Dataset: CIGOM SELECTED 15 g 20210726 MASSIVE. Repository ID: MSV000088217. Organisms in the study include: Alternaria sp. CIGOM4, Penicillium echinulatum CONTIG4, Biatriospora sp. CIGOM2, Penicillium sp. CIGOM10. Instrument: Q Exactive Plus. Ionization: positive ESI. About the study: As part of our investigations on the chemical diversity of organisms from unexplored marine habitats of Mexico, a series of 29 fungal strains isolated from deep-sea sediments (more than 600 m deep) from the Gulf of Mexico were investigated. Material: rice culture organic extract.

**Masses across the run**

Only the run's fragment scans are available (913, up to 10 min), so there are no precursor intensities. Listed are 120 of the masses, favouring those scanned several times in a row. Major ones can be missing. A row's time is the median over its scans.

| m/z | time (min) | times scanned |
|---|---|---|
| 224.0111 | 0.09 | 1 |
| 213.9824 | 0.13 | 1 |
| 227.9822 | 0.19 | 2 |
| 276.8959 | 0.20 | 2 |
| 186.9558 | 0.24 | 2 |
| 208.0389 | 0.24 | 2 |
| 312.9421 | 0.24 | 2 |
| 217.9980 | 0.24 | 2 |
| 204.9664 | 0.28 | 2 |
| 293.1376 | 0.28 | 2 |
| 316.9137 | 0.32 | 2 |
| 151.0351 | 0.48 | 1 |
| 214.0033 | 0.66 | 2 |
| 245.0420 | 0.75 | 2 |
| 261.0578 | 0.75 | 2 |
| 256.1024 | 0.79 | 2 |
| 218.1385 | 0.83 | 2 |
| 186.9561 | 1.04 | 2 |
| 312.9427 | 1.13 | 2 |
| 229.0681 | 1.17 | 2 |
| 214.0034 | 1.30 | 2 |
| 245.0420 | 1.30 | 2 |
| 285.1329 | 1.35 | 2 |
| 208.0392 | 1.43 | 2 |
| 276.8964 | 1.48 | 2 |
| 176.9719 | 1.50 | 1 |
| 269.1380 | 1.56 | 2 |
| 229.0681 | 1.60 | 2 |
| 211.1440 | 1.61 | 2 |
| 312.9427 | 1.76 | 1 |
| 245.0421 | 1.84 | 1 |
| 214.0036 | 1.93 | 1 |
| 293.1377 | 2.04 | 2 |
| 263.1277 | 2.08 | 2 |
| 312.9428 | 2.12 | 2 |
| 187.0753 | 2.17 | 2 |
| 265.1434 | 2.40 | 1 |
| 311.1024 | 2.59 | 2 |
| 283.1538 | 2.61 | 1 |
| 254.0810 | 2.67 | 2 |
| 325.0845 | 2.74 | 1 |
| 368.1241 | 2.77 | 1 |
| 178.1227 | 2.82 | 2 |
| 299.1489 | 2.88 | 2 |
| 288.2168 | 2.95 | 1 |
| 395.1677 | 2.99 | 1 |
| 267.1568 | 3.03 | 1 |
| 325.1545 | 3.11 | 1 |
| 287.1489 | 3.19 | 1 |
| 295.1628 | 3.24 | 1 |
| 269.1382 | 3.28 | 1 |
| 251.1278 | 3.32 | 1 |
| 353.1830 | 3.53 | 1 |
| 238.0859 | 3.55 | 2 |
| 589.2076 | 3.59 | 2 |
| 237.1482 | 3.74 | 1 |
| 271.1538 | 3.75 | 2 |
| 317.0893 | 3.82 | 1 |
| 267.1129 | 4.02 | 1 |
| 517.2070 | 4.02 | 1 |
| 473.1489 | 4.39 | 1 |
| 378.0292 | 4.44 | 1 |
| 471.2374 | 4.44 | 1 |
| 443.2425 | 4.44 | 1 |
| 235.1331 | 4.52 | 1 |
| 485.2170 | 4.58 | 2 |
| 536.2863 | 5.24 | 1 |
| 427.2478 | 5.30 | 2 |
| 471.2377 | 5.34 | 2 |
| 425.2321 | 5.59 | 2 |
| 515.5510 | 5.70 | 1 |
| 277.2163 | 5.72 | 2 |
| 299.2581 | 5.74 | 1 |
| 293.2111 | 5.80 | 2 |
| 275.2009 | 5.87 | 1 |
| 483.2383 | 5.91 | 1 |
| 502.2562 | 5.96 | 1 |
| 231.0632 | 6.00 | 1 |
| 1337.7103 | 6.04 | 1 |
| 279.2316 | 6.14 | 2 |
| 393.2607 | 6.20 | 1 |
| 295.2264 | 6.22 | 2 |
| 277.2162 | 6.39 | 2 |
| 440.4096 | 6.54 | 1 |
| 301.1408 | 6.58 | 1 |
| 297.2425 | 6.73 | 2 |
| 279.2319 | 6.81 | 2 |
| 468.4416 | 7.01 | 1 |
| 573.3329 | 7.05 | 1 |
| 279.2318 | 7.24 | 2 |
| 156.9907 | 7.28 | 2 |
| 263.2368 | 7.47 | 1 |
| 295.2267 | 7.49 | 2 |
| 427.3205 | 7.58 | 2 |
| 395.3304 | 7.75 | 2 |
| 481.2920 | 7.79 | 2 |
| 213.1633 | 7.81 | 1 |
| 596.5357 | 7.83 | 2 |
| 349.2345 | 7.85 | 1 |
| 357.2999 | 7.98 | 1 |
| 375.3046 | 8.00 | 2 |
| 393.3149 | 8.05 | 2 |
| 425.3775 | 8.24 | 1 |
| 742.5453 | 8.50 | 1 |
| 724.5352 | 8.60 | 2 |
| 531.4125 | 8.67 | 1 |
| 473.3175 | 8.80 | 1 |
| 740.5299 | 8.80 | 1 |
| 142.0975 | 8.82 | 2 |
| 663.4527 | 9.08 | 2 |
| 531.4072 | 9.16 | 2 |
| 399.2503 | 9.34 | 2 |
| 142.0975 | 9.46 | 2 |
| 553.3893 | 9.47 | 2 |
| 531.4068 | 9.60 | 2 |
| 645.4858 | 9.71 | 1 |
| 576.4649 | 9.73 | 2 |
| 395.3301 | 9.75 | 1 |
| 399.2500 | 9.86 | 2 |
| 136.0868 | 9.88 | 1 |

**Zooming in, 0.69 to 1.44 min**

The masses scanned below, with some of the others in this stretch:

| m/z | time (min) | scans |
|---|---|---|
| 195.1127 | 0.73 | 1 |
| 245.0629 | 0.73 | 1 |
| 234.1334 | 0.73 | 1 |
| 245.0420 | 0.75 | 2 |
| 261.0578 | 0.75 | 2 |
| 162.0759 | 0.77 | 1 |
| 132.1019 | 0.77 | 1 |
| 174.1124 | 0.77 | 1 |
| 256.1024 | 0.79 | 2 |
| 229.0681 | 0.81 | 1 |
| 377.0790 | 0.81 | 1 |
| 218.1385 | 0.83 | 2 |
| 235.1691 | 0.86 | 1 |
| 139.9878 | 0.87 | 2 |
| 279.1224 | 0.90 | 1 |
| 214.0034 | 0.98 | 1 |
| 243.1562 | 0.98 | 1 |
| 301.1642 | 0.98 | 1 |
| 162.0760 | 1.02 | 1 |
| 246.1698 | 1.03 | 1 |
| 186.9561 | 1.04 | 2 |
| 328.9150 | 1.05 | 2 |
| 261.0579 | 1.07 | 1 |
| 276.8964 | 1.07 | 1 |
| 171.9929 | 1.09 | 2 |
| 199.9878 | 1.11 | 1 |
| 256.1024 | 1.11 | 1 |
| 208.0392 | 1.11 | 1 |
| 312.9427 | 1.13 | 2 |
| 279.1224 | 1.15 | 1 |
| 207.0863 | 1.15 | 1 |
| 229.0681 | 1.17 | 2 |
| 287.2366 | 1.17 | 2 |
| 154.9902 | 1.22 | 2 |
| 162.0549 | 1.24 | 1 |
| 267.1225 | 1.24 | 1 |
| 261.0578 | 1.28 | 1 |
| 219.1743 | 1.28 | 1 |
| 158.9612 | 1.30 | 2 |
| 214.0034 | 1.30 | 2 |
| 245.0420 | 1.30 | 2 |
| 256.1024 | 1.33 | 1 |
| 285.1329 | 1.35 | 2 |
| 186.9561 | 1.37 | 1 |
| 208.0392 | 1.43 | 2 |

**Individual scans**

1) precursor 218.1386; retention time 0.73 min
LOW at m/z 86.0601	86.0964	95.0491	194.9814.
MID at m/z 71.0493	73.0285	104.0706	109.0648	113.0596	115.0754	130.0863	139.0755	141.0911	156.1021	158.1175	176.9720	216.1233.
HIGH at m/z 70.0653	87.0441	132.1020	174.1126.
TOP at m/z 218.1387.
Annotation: Composition C10H20NO4+; not identified further.
Peak formulas, by exact mass: 70.0653 = C4H8N+; 71.0493 = C4H7O+; 73.0285 = C3H5O2+; 86.0601 = C4H8NO+; 86.0964 = C5H12N+; 87.0441 = C4H7O2+; 95.0491 = C6H7O+; 104.0706 = C4H10NO2+; 109.0648 = C7H9O+; 113.0596 = C6H9O2+; 115.0754 = C6H11O2+; 130.0863 = C6H12NO2+; 132.1020 = C6H14NO2+; 139.0755 = C8H11O2+; 141.0911 = C8H13O2+; 156.1021 = C8H14NO2+; 158.1175 = C8H16NO2+; 174.1126 = C8H16NO3+; 218.1387 = C10H20NO4+ precursor

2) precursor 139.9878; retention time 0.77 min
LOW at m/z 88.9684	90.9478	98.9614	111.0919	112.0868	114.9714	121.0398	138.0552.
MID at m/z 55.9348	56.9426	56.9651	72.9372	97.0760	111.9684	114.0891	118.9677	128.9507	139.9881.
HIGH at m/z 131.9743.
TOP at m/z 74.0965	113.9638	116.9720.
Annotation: Reads as inorganic or metal-containing ion.

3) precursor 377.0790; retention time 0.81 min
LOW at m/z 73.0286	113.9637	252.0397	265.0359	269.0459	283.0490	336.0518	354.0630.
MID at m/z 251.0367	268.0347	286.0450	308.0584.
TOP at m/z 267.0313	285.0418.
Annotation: Formula candidates: C18H18FN2O2S2+, score 0.18.

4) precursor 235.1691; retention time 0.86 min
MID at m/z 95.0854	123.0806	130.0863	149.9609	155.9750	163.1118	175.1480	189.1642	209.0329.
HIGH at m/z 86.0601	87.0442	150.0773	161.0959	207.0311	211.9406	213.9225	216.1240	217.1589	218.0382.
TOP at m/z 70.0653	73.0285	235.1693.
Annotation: Neutral losses: H2O to 217.1589, CH2O2 to 189.1642, C2H4O2 to 175.1480. Fragments with one fitting formula: 163.1118 C11H15O+, 123.0806 C8H11O+, 95.0854 C7H11+, 87.0442 C4H7O2+, 73.0285 C3H5O2+, 70.0653 C4H8N+.

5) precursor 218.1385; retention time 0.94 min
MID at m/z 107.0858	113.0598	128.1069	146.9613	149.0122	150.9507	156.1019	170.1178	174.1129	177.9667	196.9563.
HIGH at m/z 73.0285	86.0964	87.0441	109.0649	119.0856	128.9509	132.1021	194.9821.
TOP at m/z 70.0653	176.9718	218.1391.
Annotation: Composition C10H20NO4+; not identified further.
Peak formulas, by exact mass: 70.0653 = C4H8N+; 73.0285 = C3H5O2+; 86.0964 = C5H12N+; 87.0441 = C4H7O2+; 107.0858 = C8H11+; 109.0649 = C7H9O+; 113.0598 = C6H9O2+; 119.0856 = C9H11+; 128.1069 = C7H14NO+; 132.1021 = C6H14NO2+; 156.1019 = C8H14NO2+; 170.1178 = C9H16NO2+; 174.1129 = C8H16NO3+; 218.1391 = C10H20NO4+ precursor

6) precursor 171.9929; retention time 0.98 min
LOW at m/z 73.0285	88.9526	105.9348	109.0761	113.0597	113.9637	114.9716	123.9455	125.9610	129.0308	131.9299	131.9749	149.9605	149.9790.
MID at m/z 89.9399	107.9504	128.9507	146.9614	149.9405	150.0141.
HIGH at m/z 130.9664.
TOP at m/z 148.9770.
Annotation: Reads as inorganic or metal-containing ion.

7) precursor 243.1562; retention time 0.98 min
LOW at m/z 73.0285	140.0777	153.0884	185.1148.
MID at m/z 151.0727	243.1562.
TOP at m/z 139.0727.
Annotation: No confident match or formula.

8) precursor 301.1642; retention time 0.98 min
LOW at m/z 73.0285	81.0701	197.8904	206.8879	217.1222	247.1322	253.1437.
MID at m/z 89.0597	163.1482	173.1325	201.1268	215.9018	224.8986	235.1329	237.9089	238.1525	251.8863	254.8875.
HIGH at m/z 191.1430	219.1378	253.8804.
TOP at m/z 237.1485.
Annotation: C15H25O6+; most likely C15H24O6 as [M+H]+. No structure assigned.
Peak formulas, by exact mass: 73.0285 = C3H5O2+; 81.0701 = C6H9+; 89.0597 = C4H9O2+; 163.1482 = C12H19+; 173.1325 = C13H17+; 191.1430 = C13H19O+; 201.1268 = C14H17O+; 217.1222 = C14H17O2+; 219.1378 = C14H19O2+; 235.1329 = C14H19O3+; 237.1485 = C14H21O3+; 247.1322 = C15H19O3+; 253.1437 = C14H21O4+

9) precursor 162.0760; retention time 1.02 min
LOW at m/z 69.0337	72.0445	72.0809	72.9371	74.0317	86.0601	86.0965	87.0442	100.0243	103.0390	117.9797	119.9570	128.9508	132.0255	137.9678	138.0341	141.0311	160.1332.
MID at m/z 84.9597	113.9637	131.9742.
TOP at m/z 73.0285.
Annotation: Composition C6H12NO4+; not identified further.
Peak formulas, by exact mass: 72.0445 = C3H6NO+; 73.0285 = C3H5O2+; 87.0442 = C4H7O2+; 103.0390 = C4H7O3+

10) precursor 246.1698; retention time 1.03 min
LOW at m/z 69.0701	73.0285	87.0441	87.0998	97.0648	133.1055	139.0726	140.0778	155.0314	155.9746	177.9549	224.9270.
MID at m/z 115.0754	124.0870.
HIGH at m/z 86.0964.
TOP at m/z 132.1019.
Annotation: Composition C12H24NO4+; not identified further. Class: Carboxylic acids and derivatives.
Peak formulas, by exact mass: 69.0701 = C5H9+; 73.0285 = C3H5O2+; 86.0964 = C5H12N+; 87.0441 = C4H7O2+; 97.0648 = C6H9O+; 115.0754 = C6H11O2+; 132.1019 = C6H14NO2+

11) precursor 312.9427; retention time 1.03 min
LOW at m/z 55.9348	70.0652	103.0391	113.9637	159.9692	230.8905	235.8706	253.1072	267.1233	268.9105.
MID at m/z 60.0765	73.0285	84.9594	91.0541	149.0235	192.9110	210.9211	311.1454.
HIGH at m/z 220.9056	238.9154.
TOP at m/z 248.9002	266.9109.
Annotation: Reads as inorganic or metal-containing ion.

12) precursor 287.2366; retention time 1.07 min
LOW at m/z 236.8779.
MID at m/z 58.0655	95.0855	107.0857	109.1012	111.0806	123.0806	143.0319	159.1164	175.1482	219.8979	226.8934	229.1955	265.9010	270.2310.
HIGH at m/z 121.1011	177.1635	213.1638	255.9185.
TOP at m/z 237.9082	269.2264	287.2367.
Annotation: Composition C20H31O+; not identified further.
Peak formulas, by exact mass: 95.0855 = C7H11+; 107.0857 = C8H11+; 109.1012 = C8H13+; 111.0806 = C7H11O+; 121.1011 = C9H13+; 123.0806 = C8H11O+; 159.1164 = C12H15+; 175.1482 = C13H19+; 177.1635 = C13H21+; 213.1638 = C16H21+; 229.1955 = C17H25+; 269.2264 = C20H29+; 287.2367 = C20H31O+ precursor

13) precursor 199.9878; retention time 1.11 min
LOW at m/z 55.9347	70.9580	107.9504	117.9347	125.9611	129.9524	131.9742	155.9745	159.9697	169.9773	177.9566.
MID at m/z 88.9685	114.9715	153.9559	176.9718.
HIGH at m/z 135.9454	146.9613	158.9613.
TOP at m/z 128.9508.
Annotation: Reads as inorganic or metal-containing ion.

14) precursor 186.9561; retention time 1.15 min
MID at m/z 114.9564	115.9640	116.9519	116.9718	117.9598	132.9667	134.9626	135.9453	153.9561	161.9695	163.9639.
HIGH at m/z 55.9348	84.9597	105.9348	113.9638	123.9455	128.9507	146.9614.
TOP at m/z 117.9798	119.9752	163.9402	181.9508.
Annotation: Reads as inorganic or metal-containing ion.

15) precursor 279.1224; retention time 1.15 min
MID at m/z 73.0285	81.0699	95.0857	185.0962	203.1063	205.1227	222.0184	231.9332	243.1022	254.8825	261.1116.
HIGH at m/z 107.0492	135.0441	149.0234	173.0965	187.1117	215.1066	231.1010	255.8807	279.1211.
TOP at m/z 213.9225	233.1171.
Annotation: C15H19O5+; most likely C15H18O5 as [M+H]+. No structure assigned.
Peak formulas, by exact mass: 73.0285 = C3H5O2+; 81.0699 = C6H9+; 95.0857 = C7H11+; 107.0492 = C7H7O+; 135.0441 = C8H7O2+; 149.0234 = C8H5O3+; 173.0965 = C12H13O+; 185.0962 = C13H13O+; 187.1117 = C13H15O+; 203.1063 = C13H15O2+; 205.1227 = C13H17O2+; 215.1066 = C14H15O2+; 231.1010 = C14H15O3+; 233.1171 = C14H17O3+; 243.1022 = C15H15O3+; 261.1116 = C15H17O4+; 279.1211 = C15H19O5+ precursor

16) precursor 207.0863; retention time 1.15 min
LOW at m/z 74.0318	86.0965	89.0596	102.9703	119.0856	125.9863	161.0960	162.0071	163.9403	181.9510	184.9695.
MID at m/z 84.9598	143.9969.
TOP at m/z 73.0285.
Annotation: Ion formula probably C8H15O6+. This ion alone may not settle the call.
Peak formulas, by exact mass: 73.0285 = C3H5O2+

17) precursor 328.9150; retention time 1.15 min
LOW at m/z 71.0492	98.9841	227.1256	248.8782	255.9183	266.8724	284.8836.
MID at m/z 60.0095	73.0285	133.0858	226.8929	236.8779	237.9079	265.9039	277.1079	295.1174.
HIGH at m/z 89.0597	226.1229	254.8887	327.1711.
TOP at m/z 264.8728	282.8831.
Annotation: Reads as inorganic or metal-containing ion. This scan alone may not settle the call.

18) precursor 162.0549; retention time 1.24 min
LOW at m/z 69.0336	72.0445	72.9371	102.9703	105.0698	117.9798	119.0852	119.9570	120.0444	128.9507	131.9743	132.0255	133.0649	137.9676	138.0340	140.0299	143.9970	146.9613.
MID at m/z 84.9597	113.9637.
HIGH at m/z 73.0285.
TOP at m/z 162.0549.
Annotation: C9H8NO2+; most likely C9H7NO2 as [M+H]+. No structure assigned.
Peak formulas, by exact mass: 69.0336 = C4H5O+; 73.0285 = C3H5O2+; 120.0444 = C7H6NO+; 162.0549 = C9H8NO2+ precursor
Possible structures for C9H7NO2 [M+H]+ (probability): 2,4-Quinolinediol, Oc1cc(O)c2ccccc2n1: 0.10; 4-iminochromen-2-one, N=C1CC(=O)Oc2ccccc21: 0.04; something else: 0.86

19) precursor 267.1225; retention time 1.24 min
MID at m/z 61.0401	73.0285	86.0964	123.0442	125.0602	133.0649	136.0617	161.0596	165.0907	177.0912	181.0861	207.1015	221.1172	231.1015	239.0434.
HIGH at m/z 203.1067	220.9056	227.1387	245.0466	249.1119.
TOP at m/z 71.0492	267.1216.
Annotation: Neutral losses: H2O to 249.1119, 2 H2O to 231.1015, CH2O2 to 221.1172, CH2O2 + H2O to 203.1067. Fragments with one fitting formula: 125.0602 C7H9O2+, 123.0442 C7H7O2+, 86.0964 C5H12N+, 73.0285 C3H5O2+, 71.0492 C4H7O+.

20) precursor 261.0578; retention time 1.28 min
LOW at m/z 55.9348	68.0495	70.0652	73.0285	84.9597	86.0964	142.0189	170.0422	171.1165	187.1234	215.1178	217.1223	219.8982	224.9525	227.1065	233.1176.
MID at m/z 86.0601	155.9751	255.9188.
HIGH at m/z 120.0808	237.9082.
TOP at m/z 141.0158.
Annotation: Fragments with one fitting formula: 86.0601 C4H8NO+, 73.0285 C3H5O2+, 68.0495 C4H6N+.

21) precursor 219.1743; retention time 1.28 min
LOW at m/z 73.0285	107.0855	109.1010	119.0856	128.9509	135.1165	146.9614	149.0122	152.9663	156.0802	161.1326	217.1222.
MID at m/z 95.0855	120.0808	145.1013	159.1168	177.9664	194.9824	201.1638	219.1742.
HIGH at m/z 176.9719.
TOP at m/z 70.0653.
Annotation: Neutral losses: H2O to 201.1638. Fragments with one fitting formula: 161.1326 C12H17+, 159.1168 C12H15+, 145.1013 C11H13+, 135.1165 C10H15+, 119.0856 C9H11+, 109.1010 C8H13+, 107.0855 C8H11+, 95.0855 C7H11+.

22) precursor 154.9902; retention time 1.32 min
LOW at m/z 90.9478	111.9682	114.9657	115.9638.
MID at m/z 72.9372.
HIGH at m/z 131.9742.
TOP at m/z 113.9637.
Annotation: Reads as inorganic or metal-containing ion.

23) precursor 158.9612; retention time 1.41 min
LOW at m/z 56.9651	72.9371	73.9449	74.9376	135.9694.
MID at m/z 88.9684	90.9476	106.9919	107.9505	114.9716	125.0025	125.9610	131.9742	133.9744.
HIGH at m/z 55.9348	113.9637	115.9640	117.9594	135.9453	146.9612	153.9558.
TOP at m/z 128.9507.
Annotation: Reads as inorganic or metal-containing ion.

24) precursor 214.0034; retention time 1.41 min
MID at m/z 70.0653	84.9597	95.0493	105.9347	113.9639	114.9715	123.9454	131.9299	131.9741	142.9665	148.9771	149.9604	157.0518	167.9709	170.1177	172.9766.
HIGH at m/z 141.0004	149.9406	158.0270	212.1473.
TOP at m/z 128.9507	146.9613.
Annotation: No annotation.

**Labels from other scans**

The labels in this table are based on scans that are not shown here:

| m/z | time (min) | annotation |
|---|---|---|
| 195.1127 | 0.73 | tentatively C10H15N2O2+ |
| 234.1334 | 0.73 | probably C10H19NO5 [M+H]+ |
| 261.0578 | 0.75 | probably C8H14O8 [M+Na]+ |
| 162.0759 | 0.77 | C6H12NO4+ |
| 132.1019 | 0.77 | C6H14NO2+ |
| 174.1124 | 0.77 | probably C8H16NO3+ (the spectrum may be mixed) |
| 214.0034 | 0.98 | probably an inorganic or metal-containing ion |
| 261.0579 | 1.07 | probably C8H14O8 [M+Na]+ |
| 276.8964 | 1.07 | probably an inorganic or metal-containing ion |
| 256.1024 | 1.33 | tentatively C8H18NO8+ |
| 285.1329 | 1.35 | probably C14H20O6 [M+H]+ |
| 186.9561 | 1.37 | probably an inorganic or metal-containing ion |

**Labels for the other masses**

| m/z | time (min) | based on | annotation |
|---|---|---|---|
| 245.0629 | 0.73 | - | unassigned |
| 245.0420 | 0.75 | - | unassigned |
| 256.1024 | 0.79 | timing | probably [M+NH4]+ of the molecule that gives 261.0578 (C8H14O8) |
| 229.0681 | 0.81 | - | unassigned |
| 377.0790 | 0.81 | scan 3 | unassigned |
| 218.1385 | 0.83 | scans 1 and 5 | C10H20NO4+ |
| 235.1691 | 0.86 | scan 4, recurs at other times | unassigned (perhaps background, or a peak's tail) |
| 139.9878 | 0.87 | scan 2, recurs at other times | probably an inorganic or metal-containing ion (perhaps background, or a peak's tail) |
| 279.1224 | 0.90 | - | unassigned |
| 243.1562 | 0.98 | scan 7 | unassigned |
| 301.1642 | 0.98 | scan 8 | probably C15H24O6 [M+H]+ |
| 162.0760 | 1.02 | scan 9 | C6H12NO4+ |
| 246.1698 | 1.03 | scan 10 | C12H24NO4+ |
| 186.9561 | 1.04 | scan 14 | probably an inorganic or metal-containing ion |
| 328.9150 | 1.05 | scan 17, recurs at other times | probably an inorganic or metal-containing ion (perhaps background, or a peak's tail) |
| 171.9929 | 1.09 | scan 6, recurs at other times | probably an inorganic or metal-containing ion (perhaps background, or a peak's tail) |
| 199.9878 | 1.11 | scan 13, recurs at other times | probably an inorganic or metal-containing ion (perhaps background, or a peak's tail) |
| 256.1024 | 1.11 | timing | probably [M+NH4]+ of the molecule that gives 261.0579 (C8H14O8) |
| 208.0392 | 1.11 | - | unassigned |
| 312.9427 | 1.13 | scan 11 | probably an inorganic or metal-containing ion |
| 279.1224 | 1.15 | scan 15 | probably C15H18O5 [M+H]+ |
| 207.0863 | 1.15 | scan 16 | tentatively C8H15O6+ |
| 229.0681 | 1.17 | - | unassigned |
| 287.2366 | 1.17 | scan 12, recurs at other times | C20H31O+ (perhaps background, or a peak's tail) |
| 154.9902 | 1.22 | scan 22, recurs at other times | probably an inorganic or metal-containing ion (perhaps background, or a peak's tail) |
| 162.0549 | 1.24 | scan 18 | probably C9H7NO2 [M+H]+ |
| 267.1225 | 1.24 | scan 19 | unassigned |
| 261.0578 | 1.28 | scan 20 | unassigned |
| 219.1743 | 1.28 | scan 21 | unassigned |
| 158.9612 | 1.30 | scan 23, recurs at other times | probably an inorganic or metal-containing ion (perhaps background, or a peak's tail) |
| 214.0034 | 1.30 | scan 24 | unassigned |
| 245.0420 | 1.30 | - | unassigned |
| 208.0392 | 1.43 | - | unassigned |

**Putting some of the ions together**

- At 0.75 min, 2 masses probably come from one molecule, C8H14O8: 261.0578 [M+Na]+ and 256.1024 [M+NH4]+.
- At 1.07 min, 2 masses probably come from one molecule, C8H14O8: 261.0579 [M+Na]+ and 256.1024 [M+NH4]+.